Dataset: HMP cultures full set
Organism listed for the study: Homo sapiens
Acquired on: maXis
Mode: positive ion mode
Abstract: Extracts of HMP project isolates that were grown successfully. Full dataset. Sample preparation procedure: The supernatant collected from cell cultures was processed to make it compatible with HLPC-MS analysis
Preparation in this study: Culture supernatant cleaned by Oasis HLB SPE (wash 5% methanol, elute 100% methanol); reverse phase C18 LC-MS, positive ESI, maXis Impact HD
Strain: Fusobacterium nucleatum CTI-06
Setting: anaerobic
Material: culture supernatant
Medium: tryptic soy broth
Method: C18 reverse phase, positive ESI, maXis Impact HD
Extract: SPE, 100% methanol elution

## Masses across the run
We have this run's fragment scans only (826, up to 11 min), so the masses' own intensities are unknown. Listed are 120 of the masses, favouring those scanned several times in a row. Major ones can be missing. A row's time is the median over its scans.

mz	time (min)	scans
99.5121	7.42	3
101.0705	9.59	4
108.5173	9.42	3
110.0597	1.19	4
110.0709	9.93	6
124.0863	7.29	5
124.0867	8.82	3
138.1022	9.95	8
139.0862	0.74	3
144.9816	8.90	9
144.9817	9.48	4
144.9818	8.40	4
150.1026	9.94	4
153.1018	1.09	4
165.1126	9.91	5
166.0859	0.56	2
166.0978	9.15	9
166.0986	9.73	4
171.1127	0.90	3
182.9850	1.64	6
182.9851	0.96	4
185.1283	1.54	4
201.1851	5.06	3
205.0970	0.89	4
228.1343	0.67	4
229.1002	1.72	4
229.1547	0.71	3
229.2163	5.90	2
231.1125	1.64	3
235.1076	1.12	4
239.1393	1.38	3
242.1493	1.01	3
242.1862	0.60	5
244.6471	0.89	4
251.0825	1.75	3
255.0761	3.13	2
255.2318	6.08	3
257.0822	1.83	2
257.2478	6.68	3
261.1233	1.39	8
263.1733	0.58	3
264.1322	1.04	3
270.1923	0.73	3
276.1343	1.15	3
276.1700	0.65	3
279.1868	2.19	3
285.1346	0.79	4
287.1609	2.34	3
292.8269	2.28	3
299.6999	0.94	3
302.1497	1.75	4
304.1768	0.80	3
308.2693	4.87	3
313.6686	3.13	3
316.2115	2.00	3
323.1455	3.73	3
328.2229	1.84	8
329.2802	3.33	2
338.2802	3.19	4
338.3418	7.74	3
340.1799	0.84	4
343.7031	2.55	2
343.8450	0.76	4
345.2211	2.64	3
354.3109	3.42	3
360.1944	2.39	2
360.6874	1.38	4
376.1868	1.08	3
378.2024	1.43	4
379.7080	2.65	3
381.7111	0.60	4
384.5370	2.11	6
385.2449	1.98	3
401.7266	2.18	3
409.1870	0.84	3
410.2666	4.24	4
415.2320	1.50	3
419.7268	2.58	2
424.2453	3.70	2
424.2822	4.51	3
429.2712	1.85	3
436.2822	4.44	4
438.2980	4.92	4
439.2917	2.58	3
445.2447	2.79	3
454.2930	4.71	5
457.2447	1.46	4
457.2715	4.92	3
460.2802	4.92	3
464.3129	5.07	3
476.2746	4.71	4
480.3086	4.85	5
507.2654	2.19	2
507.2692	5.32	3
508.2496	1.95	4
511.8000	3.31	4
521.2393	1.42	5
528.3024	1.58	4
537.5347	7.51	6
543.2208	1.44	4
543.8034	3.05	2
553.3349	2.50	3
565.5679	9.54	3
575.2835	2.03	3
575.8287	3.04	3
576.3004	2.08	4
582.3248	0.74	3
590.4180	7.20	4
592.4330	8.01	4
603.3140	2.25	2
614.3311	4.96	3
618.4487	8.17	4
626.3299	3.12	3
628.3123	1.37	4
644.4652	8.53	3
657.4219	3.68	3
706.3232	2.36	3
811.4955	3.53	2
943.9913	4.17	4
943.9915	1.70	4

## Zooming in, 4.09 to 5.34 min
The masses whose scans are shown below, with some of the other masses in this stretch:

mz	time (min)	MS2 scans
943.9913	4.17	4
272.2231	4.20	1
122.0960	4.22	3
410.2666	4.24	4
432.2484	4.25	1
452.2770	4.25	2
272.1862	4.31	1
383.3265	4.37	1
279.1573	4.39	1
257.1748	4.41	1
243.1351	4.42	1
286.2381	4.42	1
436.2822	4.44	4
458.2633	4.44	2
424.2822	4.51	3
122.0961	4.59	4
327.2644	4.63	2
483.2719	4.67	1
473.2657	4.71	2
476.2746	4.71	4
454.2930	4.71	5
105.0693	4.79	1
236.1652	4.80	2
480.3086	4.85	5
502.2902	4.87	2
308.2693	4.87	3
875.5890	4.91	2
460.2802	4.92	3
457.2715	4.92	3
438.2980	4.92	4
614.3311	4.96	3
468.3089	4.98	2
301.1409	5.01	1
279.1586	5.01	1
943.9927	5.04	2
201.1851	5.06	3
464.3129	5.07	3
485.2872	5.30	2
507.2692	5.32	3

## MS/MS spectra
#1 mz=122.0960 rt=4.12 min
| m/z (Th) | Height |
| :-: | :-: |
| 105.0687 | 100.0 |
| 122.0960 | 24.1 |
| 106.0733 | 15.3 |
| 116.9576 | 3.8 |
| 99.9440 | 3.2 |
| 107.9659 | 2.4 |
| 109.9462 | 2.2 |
Ion formula probably C8H12N+. This scan alone may not settle the call. (p = 0.89).
Peaks:
105.0687 C8H9+ (loss of NH3)
122.0960 precursor

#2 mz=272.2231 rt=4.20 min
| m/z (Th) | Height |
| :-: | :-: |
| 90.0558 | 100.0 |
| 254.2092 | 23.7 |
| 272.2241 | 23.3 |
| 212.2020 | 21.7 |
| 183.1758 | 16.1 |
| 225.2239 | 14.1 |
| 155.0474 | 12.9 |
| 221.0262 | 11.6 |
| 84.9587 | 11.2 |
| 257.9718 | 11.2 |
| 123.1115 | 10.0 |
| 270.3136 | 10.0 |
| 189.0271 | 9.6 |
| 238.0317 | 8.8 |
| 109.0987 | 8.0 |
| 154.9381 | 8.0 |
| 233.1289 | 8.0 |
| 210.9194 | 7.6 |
Likely formula C15H29NO3 ([M+H]+, ion C15H30NO3+). (p = 0.95).
Chance of each structure for C15H29NO3 [M+H]+:
3-(dodecanoylamino)propanoic acid, CCCCCCCCCCCC(=O)NCCC(=O)O, p=21%
N-Dodecanoyl-N-methylglycine, CCCCCCCCCCCC(=O)N(C)CC(=O)O, p=4%
other, p=75%
Peaks:
90.0558 C3H8NO2+
254.2092 C15H28NO2+ (loss of H2O)
272.2241 precursor

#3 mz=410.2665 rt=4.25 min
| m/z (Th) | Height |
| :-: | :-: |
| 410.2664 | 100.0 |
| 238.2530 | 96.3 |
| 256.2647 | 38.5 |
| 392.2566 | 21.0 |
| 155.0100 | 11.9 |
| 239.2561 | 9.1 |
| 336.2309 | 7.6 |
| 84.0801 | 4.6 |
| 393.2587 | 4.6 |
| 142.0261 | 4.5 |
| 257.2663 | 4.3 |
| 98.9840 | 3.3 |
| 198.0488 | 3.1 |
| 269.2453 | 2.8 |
Lipid LPE O-14:1 (C19H40NO6P, [M+H]+); chains and positions are not fixed. (p = 0.93).
Peaks:
84.0801 C5H10N+
142.0261 C2H9NO4P+
155.0100 C3H8O5P+
238.2530 C16H32N+
256.2647 C16H34NO+
336.2309 C16H35NO4P+ (loss of C3H6O2)
392.2566 C19H39NO5P+ (loss of H2O)
410.2664 precursor

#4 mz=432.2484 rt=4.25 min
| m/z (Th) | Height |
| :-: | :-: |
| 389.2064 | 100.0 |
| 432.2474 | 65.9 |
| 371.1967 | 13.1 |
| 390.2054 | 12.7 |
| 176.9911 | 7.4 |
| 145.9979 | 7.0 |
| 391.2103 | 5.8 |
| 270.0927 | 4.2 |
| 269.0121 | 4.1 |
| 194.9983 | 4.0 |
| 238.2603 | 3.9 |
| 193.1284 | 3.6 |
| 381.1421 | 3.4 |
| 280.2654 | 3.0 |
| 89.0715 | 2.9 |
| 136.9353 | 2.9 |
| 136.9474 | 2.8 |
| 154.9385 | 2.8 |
Elutes with scan 3, and together they fit one molecule, C19H40NO6P, as [M+H]+ there and [M+Na]+ here. So this ion is probably C19H40NNaO6P+.
Peaks:
145.9979 C2H6NNaO3P+
176.9911 C3H7NaO5P+
371.1967 C17H33NaO5P+ (loss of C2H7NO)
389.2064 C17H35NaO6P+ (loss of C2H5N)
432.2474 precursor

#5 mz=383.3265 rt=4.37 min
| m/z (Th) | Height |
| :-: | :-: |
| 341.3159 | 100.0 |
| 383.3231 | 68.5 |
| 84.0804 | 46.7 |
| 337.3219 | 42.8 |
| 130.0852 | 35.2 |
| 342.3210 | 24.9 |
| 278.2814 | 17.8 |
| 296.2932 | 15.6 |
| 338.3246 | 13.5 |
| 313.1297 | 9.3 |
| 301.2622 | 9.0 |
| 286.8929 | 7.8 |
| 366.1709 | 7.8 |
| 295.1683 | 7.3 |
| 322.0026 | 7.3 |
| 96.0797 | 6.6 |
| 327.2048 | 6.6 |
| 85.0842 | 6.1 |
Likely formula C22H42N2O3 ([M+H]+, ion C22H43N2O3+). (p = 0.79).
Peaks:
84.0804 C5H10N+
96.0797 C6H10N+
130.0852 C6H12NO2+
278.2814 C19H36N+
296.2932 C19H38NO+ (loss of C3H5NO2)
301.2622 C20H33N2+
337.3219 C21H41N2O+ (loss of CH2O2)
341.3159 C20H41N2O2+ (loss of C2H2O)
383.3231 precursor

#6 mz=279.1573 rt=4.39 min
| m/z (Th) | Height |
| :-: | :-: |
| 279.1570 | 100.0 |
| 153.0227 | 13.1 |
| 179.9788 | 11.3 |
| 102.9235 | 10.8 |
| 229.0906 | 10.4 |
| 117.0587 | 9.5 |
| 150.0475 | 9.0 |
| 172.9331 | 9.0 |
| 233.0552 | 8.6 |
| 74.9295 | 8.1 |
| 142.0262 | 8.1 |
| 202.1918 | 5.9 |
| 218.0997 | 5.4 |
Ion formula probably C14H24NaO4+. This ion alone may not settle the call.

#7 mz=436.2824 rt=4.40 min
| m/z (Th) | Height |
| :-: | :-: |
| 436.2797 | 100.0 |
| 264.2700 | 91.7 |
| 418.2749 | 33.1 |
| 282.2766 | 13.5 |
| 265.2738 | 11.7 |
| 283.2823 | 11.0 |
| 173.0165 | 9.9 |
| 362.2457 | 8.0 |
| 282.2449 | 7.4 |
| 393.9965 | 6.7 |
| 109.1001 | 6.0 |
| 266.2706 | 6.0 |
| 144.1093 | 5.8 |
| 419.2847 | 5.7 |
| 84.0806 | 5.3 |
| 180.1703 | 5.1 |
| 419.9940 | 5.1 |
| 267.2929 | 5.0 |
Ion formula probably C21H43NO6P+.

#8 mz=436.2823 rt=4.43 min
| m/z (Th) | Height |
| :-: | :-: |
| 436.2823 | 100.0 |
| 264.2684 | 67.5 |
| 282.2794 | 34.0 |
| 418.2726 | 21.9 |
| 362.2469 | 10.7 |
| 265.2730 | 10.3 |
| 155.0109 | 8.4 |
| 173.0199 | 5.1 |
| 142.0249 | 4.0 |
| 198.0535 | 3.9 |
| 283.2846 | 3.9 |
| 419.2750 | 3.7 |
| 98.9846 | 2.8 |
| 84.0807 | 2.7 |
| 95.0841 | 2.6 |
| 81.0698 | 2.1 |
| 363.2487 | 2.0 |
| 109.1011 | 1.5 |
A weak lead: LPE O-16:2, C21H42NO6P, [M+H]+. (p = 0.68).
Peaks:
98.9846 H4O4P+
142.0249 C2H9NO4P+
155.0109 C3H8O5P+
173.0199 C3H10O6P+
264.2684 C18H34N+
282.2794 C18H36NO+
362.2469 C18H37NO4P+ (loss of C3H6O2)
418.2726 C21H41NO5P+ (loss of H2O)
436.2823 precursor

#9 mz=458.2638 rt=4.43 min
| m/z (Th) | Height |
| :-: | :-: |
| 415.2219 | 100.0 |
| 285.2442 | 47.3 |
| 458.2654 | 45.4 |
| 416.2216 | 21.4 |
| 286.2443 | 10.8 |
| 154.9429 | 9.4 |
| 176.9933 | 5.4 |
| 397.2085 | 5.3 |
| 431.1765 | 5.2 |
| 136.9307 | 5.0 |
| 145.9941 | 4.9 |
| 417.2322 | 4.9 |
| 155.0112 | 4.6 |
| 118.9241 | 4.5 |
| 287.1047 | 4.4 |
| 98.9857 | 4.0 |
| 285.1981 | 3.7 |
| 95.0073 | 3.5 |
Appears at about the same time as scan 8, and together they fit one molecule, C21H42NO6P, as [M+H]+ there and [M+Na]+ here. The ion is then C21H42NNaO6P+.
Peaks:
285.2442 C20H31N+•
397.2085 C19H35NaO5P+ (loss of C2H7NO)
415.2219 C19H37NaO6P+ (loss of C2H5N)
458.2654 precursor

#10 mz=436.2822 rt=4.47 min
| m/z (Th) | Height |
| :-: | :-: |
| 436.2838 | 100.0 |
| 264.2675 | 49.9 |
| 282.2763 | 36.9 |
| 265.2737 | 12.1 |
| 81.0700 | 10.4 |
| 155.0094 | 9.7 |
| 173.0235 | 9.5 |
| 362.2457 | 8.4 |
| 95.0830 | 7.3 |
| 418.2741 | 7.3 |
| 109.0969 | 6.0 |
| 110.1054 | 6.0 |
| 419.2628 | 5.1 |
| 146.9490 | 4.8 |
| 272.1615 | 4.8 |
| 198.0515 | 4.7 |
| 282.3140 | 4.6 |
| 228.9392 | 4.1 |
Likely formula C21H42NO6P ([M+H]+, ion C21H43NO6P+). (p = 0.84).
Chance of each structure for C21H44NO7P [M+H-H2O]+:
CCCCCCCCCCCCCCCC(=O)C(CN)OP(=O)(O)OCC(O)CO, p=7%
GPNAE 16:0, CCCCCCCCCCCCCCCC(=O)NCCOP(=O)(O)OCC(O)CO, p=5%
other, p=88%
Peaks:
81.0700 C6H9+
155.0094 C3H8O5P+
198.0515 C5H13NO5P+
264.2675 C18H34N+
272.1615 C10H27NO5P+
282.2763 C18H36NO+
282.3140 C19H40N+
362.2457 C18H37NO4P+ (loss of C3H6O2)
436.2838 precursor

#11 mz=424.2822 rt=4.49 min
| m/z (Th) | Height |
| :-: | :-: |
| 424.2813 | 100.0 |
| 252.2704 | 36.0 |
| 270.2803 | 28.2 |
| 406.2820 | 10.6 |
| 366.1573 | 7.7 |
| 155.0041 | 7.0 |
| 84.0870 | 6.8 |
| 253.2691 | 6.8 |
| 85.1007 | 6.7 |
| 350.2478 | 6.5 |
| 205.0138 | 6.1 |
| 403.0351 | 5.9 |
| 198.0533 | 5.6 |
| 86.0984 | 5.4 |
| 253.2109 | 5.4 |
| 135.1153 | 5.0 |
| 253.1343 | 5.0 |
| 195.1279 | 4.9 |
Ion formula probably C20H43NO6P+.

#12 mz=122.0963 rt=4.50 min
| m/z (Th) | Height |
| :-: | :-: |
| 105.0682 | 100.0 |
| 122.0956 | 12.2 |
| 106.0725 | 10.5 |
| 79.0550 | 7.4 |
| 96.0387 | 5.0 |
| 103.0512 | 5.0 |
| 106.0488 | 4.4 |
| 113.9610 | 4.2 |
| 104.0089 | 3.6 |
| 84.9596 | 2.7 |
The ion is C8H12N+. This scan alone may not settle the call.

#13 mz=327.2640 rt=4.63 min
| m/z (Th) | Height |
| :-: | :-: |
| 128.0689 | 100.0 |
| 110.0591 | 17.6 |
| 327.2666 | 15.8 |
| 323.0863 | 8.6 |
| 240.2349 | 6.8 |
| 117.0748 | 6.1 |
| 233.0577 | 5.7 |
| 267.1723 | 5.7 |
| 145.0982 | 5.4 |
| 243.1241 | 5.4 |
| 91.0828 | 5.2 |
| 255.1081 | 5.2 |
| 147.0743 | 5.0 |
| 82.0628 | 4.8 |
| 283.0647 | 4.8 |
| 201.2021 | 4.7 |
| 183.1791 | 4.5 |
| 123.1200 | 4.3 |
The ion is C18H35N2O3+. This scan alone may not settle the call. Much of the strong signal is not assigned to this ion.

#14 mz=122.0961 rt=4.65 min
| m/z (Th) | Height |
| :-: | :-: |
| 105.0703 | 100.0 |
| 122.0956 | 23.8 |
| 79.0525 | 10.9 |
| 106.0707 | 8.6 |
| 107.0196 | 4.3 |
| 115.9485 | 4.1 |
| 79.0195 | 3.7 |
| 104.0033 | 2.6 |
The ion is C8H12N+. This scan alone may not settle the call. (p = 0.91).
Peaks:
105.0703 C8H9+ (loss of NH3)
122.0956 precursor

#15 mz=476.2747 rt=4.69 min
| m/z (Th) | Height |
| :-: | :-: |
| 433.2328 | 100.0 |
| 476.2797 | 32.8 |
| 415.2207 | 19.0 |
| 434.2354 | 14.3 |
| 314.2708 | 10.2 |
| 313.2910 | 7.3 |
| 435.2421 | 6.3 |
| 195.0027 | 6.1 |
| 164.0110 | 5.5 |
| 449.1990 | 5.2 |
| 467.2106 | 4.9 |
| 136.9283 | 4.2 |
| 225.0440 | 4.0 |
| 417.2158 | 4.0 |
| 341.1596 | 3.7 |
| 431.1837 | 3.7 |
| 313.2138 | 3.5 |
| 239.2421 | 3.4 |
A weak lead: LPE 16:0, C21H44NO7P, [M+Na]+. (p = 0.52).
Peaks:
195.0027 C3H9NaO6P+
415.2207 C19H37NaO6P+ (loss of C2H7NO)
433.2328 C19H39NaO7P+ (loss of C2H5N)

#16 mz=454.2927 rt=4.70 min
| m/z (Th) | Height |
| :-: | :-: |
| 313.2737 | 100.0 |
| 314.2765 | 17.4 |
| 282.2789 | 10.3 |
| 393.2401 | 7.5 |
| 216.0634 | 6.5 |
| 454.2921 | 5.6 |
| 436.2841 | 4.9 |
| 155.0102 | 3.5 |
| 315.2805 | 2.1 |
Appears at about the same time as scan 15, and together they fit one molecule, C21H44NO7P, as [M+Na]+ there and [M+H]+ here. Lipid: LPE 16:0 (C21H44NO7P, [M+H]+). The spectrum gives chain length, not branching or attachment site.
Peaks:
282.2789 C18H36NO+
313.2737 C19H37O3+
393.2401 C19H38O6P+ (loss of C2H7NO)
436.2841 C21H43NO6P+ (loss of H2O)
454.2921 precursor

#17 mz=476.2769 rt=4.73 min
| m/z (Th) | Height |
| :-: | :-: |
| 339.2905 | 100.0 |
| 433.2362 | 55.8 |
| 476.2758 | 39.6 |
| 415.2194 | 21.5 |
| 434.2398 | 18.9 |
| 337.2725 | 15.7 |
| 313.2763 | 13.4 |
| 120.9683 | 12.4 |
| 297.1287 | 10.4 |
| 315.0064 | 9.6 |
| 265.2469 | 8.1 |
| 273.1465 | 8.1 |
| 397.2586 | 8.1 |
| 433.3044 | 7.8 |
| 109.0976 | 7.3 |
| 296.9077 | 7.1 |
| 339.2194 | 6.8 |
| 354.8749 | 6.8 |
Appears at about the same time as scan 16, and the two masses fit one molecule, C21H44NO7P, as [M+H]+ there and [M+Na]+ here. The ion is then C21H44NNaO7P+.

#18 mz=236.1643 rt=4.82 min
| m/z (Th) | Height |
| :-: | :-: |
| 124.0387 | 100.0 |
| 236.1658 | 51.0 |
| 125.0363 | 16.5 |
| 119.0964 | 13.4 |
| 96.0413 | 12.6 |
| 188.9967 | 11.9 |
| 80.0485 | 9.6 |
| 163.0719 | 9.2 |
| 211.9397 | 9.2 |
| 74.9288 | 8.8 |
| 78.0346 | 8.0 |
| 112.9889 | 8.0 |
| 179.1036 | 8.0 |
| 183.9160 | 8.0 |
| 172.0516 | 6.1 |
Likely formula C14H21NO2 ([M+H]+, ion C14H22NO2+). This scan alone may not settle the call. (p = 0.82).
Chance of each structure for C14H21NO2 [M+H]+:
octyl pyridine-4-carboxylate, CCCCCCCCOC(=O)c1ccncc1, p=10%
2-methyl-heptyl isonicotinate, CCCCCC(C)COC(=O)c1ccncc1, p=3%
other, p=87%
Peaks:
78.0346 C5H4N+
80.0485 C5H6N+
124.0387 C6H6NO2+
236.1658 precursor

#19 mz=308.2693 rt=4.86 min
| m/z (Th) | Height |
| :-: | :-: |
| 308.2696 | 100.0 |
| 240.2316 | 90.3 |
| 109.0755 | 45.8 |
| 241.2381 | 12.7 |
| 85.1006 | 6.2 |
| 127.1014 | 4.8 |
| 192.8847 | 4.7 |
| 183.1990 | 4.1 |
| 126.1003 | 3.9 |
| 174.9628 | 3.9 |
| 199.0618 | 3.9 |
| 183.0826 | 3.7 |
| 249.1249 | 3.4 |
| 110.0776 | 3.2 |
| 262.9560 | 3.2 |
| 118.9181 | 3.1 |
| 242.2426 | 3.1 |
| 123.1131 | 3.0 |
Ion formula probably C18H34N3O+. This scan alone may not settle the call. (p = 0.73).
Chance of each structure for C18H33N3O [M+H]+:
N-(3-imidazol-1-ylpropyl)dodecanamide, CCCCCCCCCCCC(=O)NCCCn1ccnc1, p=24%
other, p=76%
Peaks:
85.1006 C6H13+
109.0755 C6H9N2+
240.2316 C15H30NO+ (loss of C3H4N2)
308.2696 precursor

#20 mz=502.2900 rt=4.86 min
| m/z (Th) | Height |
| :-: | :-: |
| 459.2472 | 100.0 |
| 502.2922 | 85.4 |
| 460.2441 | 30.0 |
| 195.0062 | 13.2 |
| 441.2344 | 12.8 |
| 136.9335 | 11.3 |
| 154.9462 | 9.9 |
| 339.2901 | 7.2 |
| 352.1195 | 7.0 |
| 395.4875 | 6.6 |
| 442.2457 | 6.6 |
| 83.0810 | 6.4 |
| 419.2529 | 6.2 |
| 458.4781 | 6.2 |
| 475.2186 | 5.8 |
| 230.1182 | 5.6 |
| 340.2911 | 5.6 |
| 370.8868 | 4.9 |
Likely the lipid LPE 18:1 (C23H46NO7P, [M+Na]+). (p = 0.75).
Peaks:
230.1182 C14H16NO2+
339.2901 C21H39O3+
441.2344 C21H39NaO6P+ (loss of C2H7NO)
459.2472 C21H41NaO7P+ (loss of C2H5N)
460.2441 C20H40NNaO7P+ (loss of C3H6)
502.2922 precursor

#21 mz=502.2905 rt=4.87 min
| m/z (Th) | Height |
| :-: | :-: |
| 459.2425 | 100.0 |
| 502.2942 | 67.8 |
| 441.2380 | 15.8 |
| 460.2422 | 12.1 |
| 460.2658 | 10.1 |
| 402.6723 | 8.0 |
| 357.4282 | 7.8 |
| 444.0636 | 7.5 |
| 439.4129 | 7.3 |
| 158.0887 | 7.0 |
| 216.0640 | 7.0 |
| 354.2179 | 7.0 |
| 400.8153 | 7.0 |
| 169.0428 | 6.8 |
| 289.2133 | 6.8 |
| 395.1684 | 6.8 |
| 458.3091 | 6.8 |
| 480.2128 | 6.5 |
Losses from the precursor: C3H6 to 460.2422. No formula scored well. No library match.

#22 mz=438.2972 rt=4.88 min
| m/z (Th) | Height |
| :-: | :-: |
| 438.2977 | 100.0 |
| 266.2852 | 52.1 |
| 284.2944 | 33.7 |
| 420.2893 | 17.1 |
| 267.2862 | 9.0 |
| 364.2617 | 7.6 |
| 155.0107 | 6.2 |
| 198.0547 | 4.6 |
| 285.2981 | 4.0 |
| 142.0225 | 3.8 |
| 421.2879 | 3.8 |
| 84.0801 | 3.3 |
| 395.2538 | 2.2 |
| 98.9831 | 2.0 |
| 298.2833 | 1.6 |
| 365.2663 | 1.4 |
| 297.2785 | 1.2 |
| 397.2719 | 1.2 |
C21H44NO6P, [M+H]+: LPE O-16:1 or an isomer (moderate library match). The chain is known only by its carbons and double bonds.
Peaks:
84.0801 C5H10N+
98.9831 H4O4P+
155.0107 C3H8O5P+
266.2852 C18H36N+
284.2944 C18H38NO+
364.2617 C18H39NO4P+ (loss of C3H6O2)
420.2893 C21H43NO5P+ (loss of H2O)
438.2977 precursor

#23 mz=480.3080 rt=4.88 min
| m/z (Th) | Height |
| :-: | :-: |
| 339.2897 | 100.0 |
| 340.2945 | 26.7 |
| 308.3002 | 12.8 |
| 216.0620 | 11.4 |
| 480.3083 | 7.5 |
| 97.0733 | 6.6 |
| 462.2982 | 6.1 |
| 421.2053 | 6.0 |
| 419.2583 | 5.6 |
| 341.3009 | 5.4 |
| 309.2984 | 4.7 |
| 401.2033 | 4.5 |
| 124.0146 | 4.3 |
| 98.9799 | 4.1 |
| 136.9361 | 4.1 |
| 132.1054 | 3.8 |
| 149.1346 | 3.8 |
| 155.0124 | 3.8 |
Comes out with scan 20, and the two masses fit one molecule, C23H46NO7P, as [M+Na]+ there and [M+H]+ here. Lipid: LPE 18:1 (C23H46NO7P, [M+H]+). Double-bond position and branching are not determined.
Peaks:
124.0146 C2H7NO3P+
216.0620 C5H15NO6P+
339.2897 C21H39O3+
462.2982 C23H45NO6P+ (loss of H2O)
480.3083 precursor

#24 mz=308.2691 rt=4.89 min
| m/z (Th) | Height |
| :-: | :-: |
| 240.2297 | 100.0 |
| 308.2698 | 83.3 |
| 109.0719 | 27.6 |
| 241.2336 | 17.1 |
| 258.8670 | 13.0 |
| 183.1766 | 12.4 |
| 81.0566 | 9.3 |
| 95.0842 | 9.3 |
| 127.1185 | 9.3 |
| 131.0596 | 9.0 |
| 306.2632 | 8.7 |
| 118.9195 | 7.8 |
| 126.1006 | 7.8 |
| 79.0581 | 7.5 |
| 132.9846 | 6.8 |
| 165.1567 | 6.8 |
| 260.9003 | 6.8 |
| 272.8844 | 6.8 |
Likely formula C18H33N3O ([M+H]+, ion C18H34N3O+). (p = 0.75).
Chance of each structure for C18H33N3O [M+H]+:
N-(3-imidazol-1-ylpropyl)dodecanamide, CCCCCCCCCCCC(=O)NCCCn1ccnc1, p=38%
other, p=62%
Peaks:
95.0842 C7H11+
131.0596 C8H7N2+
240.2297 C15H30NO+ (loss of C3H4N2)
308.2698 precursor

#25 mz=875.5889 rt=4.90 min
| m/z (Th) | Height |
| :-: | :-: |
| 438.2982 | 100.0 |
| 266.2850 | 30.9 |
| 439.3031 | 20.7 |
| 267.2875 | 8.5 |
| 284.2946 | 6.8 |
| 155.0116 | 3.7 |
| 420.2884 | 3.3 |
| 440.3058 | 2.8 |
Appears at about the same time as scan 22, and together they fit one molecule, C21H44NO6P, as [M+H]+ there and [2M+H]+ here. Likely the lipid LPE O-16:1 (C21H44NO6P, [2M+H]+). This ion alone may not settle the call. (p = 0.78).
Peaks:
266.2850 C18H36N+
284.2946 C18H38NO+

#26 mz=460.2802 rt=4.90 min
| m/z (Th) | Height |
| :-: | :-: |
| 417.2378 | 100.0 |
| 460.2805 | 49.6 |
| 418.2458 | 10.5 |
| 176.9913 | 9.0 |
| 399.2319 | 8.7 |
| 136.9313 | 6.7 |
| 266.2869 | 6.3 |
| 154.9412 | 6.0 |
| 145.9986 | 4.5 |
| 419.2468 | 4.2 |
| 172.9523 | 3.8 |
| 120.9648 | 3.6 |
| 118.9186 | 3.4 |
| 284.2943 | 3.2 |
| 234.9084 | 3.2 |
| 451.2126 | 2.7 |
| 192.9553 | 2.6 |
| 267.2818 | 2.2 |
Comes out with scan 25, and the two masses fit one molecule, C21H44NO6P, as [2M+H]+ there and [M+Na]+ here. A weak lead: LPE O-16:1, C21H44NO6P, [M+Na]+. This scan alone may not settle the call. (p = 0.54).
Peaks:
145.9986 C4H5NO3P+
176.9913 C3H7NaO5P+
417.2378 C19H39NaO6P+ (loss of C2H5N)
460.2805 precursor

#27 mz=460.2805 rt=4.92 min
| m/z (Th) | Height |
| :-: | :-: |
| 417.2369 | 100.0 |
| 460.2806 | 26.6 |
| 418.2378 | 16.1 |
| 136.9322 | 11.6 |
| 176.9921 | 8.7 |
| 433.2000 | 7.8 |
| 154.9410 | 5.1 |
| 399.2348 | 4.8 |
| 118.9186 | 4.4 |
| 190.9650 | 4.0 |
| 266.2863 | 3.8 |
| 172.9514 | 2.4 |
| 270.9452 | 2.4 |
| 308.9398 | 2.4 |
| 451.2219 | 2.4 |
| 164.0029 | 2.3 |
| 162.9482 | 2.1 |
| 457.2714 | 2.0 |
Appears at about the same time as scan 25, and the two masses fit one molecule, C21H44NO6P, as [2M+H]+ there and [M+Na]+ here. A weak lead: LPE O-16:1, C21H44NO6P, [M+Na]+. This scan alone may not settle the call. (p = 0.54).
Peaks:
176.9921 C3H7NaO5P+
417.2369 C19H39NaO6P+ (loss of C2H5N)
460.2806 precursor

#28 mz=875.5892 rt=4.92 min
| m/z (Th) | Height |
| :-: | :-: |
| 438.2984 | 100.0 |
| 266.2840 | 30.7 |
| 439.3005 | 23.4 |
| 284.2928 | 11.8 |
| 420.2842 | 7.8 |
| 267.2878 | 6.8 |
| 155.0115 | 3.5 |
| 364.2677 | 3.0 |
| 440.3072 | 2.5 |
Appears at about the same time as scan 22, and the two masses fit one molecule, C21H44NO6P, as [M+H]+ there and [2M+H]+ here. A weak lead: LPE O-16:1, C21H44NO6P, [2M+H]+. This ion alone may not settle the call. (p = 0.52).
Peaks:
266.2840 C18H36N+
284.2928 C18H38NO+
420.2842 C21H43NO5P+

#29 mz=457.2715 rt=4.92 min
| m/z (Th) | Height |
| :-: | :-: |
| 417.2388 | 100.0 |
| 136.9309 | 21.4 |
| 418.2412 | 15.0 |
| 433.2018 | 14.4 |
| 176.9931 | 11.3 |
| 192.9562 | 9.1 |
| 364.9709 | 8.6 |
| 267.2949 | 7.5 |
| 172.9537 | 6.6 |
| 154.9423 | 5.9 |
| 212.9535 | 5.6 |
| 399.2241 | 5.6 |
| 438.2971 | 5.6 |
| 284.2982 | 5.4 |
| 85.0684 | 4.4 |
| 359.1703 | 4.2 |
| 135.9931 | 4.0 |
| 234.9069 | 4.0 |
Ion formula probably C29H36F3O+. (p = 0.57). Class: Fatty Acyls.
Peaks:
417.2388 C26H32F3O+ (loss of C3H4)

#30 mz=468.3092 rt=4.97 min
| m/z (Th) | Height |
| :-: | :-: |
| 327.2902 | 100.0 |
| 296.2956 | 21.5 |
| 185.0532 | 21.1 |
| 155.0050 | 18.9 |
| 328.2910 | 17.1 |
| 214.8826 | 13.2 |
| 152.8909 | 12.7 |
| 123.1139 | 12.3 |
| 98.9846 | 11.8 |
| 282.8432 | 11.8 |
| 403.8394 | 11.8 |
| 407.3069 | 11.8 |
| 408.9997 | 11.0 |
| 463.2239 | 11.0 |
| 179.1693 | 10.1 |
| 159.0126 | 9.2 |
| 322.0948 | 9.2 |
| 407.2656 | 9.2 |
Lipid: LPE 17:0 (C22H46NO7P, [M+H]+).
Peaks:
98.9846 H4O4P+
296.2956 C19H38NO+
327.2902 C20H39O3+

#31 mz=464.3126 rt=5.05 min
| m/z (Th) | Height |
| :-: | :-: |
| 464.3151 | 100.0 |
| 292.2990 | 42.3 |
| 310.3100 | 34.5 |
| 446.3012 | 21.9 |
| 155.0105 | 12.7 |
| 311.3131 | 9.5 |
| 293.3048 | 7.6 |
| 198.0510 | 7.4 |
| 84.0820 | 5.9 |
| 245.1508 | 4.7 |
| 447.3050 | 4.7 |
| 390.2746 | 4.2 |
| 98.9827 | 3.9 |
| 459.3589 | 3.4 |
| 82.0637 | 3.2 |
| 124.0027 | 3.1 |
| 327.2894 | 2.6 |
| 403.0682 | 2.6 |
Lipid LPE O-18:2 (C23H46NO6P, [M+H]+); chains and positions are not fixed. (p = 0.92).
Peaks:
82.0637 C5H8N+
98.9827 H4O4P+
155.0105 C3H8O5P+
198.0510 C5H13NO5P+
292.2990 C20H38N+
310.3100 C20H40NO+
327.2894 C20H39O3+
390.2746 C20H41NO4P+ (loss of C3H6O2)
446.3012 C23H45NO5P+ (loss of H2O)
464.3151 precursor

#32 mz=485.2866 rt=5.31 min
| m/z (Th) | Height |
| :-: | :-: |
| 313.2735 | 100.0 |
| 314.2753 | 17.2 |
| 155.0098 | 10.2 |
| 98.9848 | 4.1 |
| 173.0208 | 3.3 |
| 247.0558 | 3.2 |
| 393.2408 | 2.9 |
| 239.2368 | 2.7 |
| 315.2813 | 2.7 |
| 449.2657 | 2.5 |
LPG 16:0, C22H45O9P, [M+H]+ (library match). Branching and the place of the chain on the backbone are not determined.
Peaks:
155.0098 C3H8O5P+
173.0208 C3H10O6P+
239.2368 C16H31O+
247.0558 C6H16O8P+
313.2735 C19H37O3+
393.2408 C19H38O6P+ (loss of C3H8O3)
449.2657 C22H42O7P+ (loss of 2 H2O)

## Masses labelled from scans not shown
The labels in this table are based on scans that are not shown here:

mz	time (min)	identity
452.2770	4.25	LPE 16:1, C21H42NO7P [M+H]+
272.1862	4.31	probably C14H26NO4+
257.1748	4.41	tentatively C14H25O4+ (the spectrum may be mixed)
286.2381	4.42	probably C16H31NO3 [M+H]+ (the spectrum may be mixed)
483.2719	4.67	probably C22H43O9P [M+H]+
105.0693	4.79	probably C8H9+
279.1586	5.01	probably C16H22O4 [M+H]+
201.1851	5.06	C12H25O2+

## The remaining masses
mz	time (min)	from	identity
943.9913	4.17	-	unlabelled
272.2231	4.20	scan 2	probably C15H29NO3 [M+H]+
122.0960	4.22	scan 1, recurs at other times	tentatively C8H12N+ (perhaps background, or a peak's tail)
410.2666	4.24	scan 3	LPE O-14:1, C19H40NO6P [M+H]+
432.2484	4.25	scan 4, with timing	probably [M+Na]+ of the molecule that gives 410.2666 (LPE O-14:1)
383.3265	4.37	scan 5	probably C22H42N2O3 [M+H]+
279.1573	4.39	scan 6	tentatively C14H24NaO4+
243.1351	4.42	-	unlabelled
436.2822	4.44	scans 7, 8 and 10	tentatively LPE O-16:2, C21H42NO6P [M+H]+
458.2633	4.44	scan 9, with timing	probably [M+Na]+ of the molecule that gives 436.2822 (tentatively LPE O-16:2)
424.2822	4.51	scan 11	tentatively C20H43NO6P+
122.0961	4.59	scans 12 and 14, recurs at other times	probably C8H12N+ (perhaps background, or a peak's tail)
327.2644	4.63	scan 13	probably C18H35N2O3+ (the spectrum may be mixed)
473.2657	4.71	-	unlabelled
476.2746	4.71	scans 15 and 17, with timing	probably [M+Na]+ of the molecule that gives 454.2930 (LPE 16:0)
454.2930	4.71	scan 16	LPE 16:0, C21H44NO7P [M+H]+
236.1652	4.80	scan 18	probably C14H21NO2 [M+H]+
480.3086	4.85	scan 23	LPE 18:1, C23H46NO7P [M+H]+
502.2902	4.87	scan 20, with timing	probably [M+Na]+ of the molecule that gives 480.3086 (LPE 18:1)
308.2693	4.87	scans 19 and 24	probably C18H33N3O [M+H]+
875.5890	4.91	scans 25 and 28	likely LPE O-16:1, C21H44NO6P [2M+H]+
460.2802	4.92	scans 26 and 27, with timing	probably [M+Na]+ of the molecule that gives 875.5890 (likely LPE O-16:1)
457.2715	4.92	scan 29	tentatively C29H36F3O+
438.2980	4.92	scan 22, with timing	probably [M+H]+ of the molecule that gives 875.5890 (likely LPE O-16:1)
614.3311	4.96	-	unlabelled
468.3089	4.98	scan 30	LPE 17:0, C22H46NO7P [M+H]+
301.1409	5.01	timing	probably [M+Na]+ of the molecule that gives 279.1586 (C16H22O4)
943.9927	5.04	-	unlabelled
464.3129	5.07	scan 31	LPE O-18:2, C23H46NO6P [M+H]+
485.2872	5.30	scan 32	putatively LPG 16:0, C22H45O9P [M+H]+
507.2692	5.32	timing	probably [M+Na]+ of the molecule that gives 485.2872 (putatively LPG 16:0)

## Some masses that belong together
- At 4.24 min, 2 masses probably come from one molecule, LPE O-14:1 (C19H40NO6P): 410.2666 [M+H]+ and 432.2484 [M+Na]+.
- At 4.44 min, 2 masses probably come from one molecule, tentatively LPE O-16:2 (C21H42NO6P): 436.2822 [M+H]+ and 458.2633 [M+Na]+.
- At 4.71 min, 2 masses probably come from one molecule, LPE 16:0 (C21H44NO7P): 454.2930 [M+H]+ and 476.2746 [M+Na]+.
- At 4.85 min, 2 masses probably come from one molecule, LPE 18:1 (C23H46NO7P): 480.3086 [M+H]+ and 502.2902 [M+Na]+.
- At 4.91 min, 3 masses probably come from one molecule, likely LPE O-16:1 (C21H44NO6P): 875.5890 [2M+H]+, 438.2980 [M+H]+ and 460.2802 [M+Na]+.
- At 5.01 min, 2 masses probably come from one molecule, C16H22O4: 279.1586 [M+H]+ and 301.1409 [M+Na]+.
- At 5.30 min, 2 masses probably come from one molecule, putatively LPG 16:0 (C22H45O9P): 485.2872 [M+H]+ and 507.2692 [M+Na]+.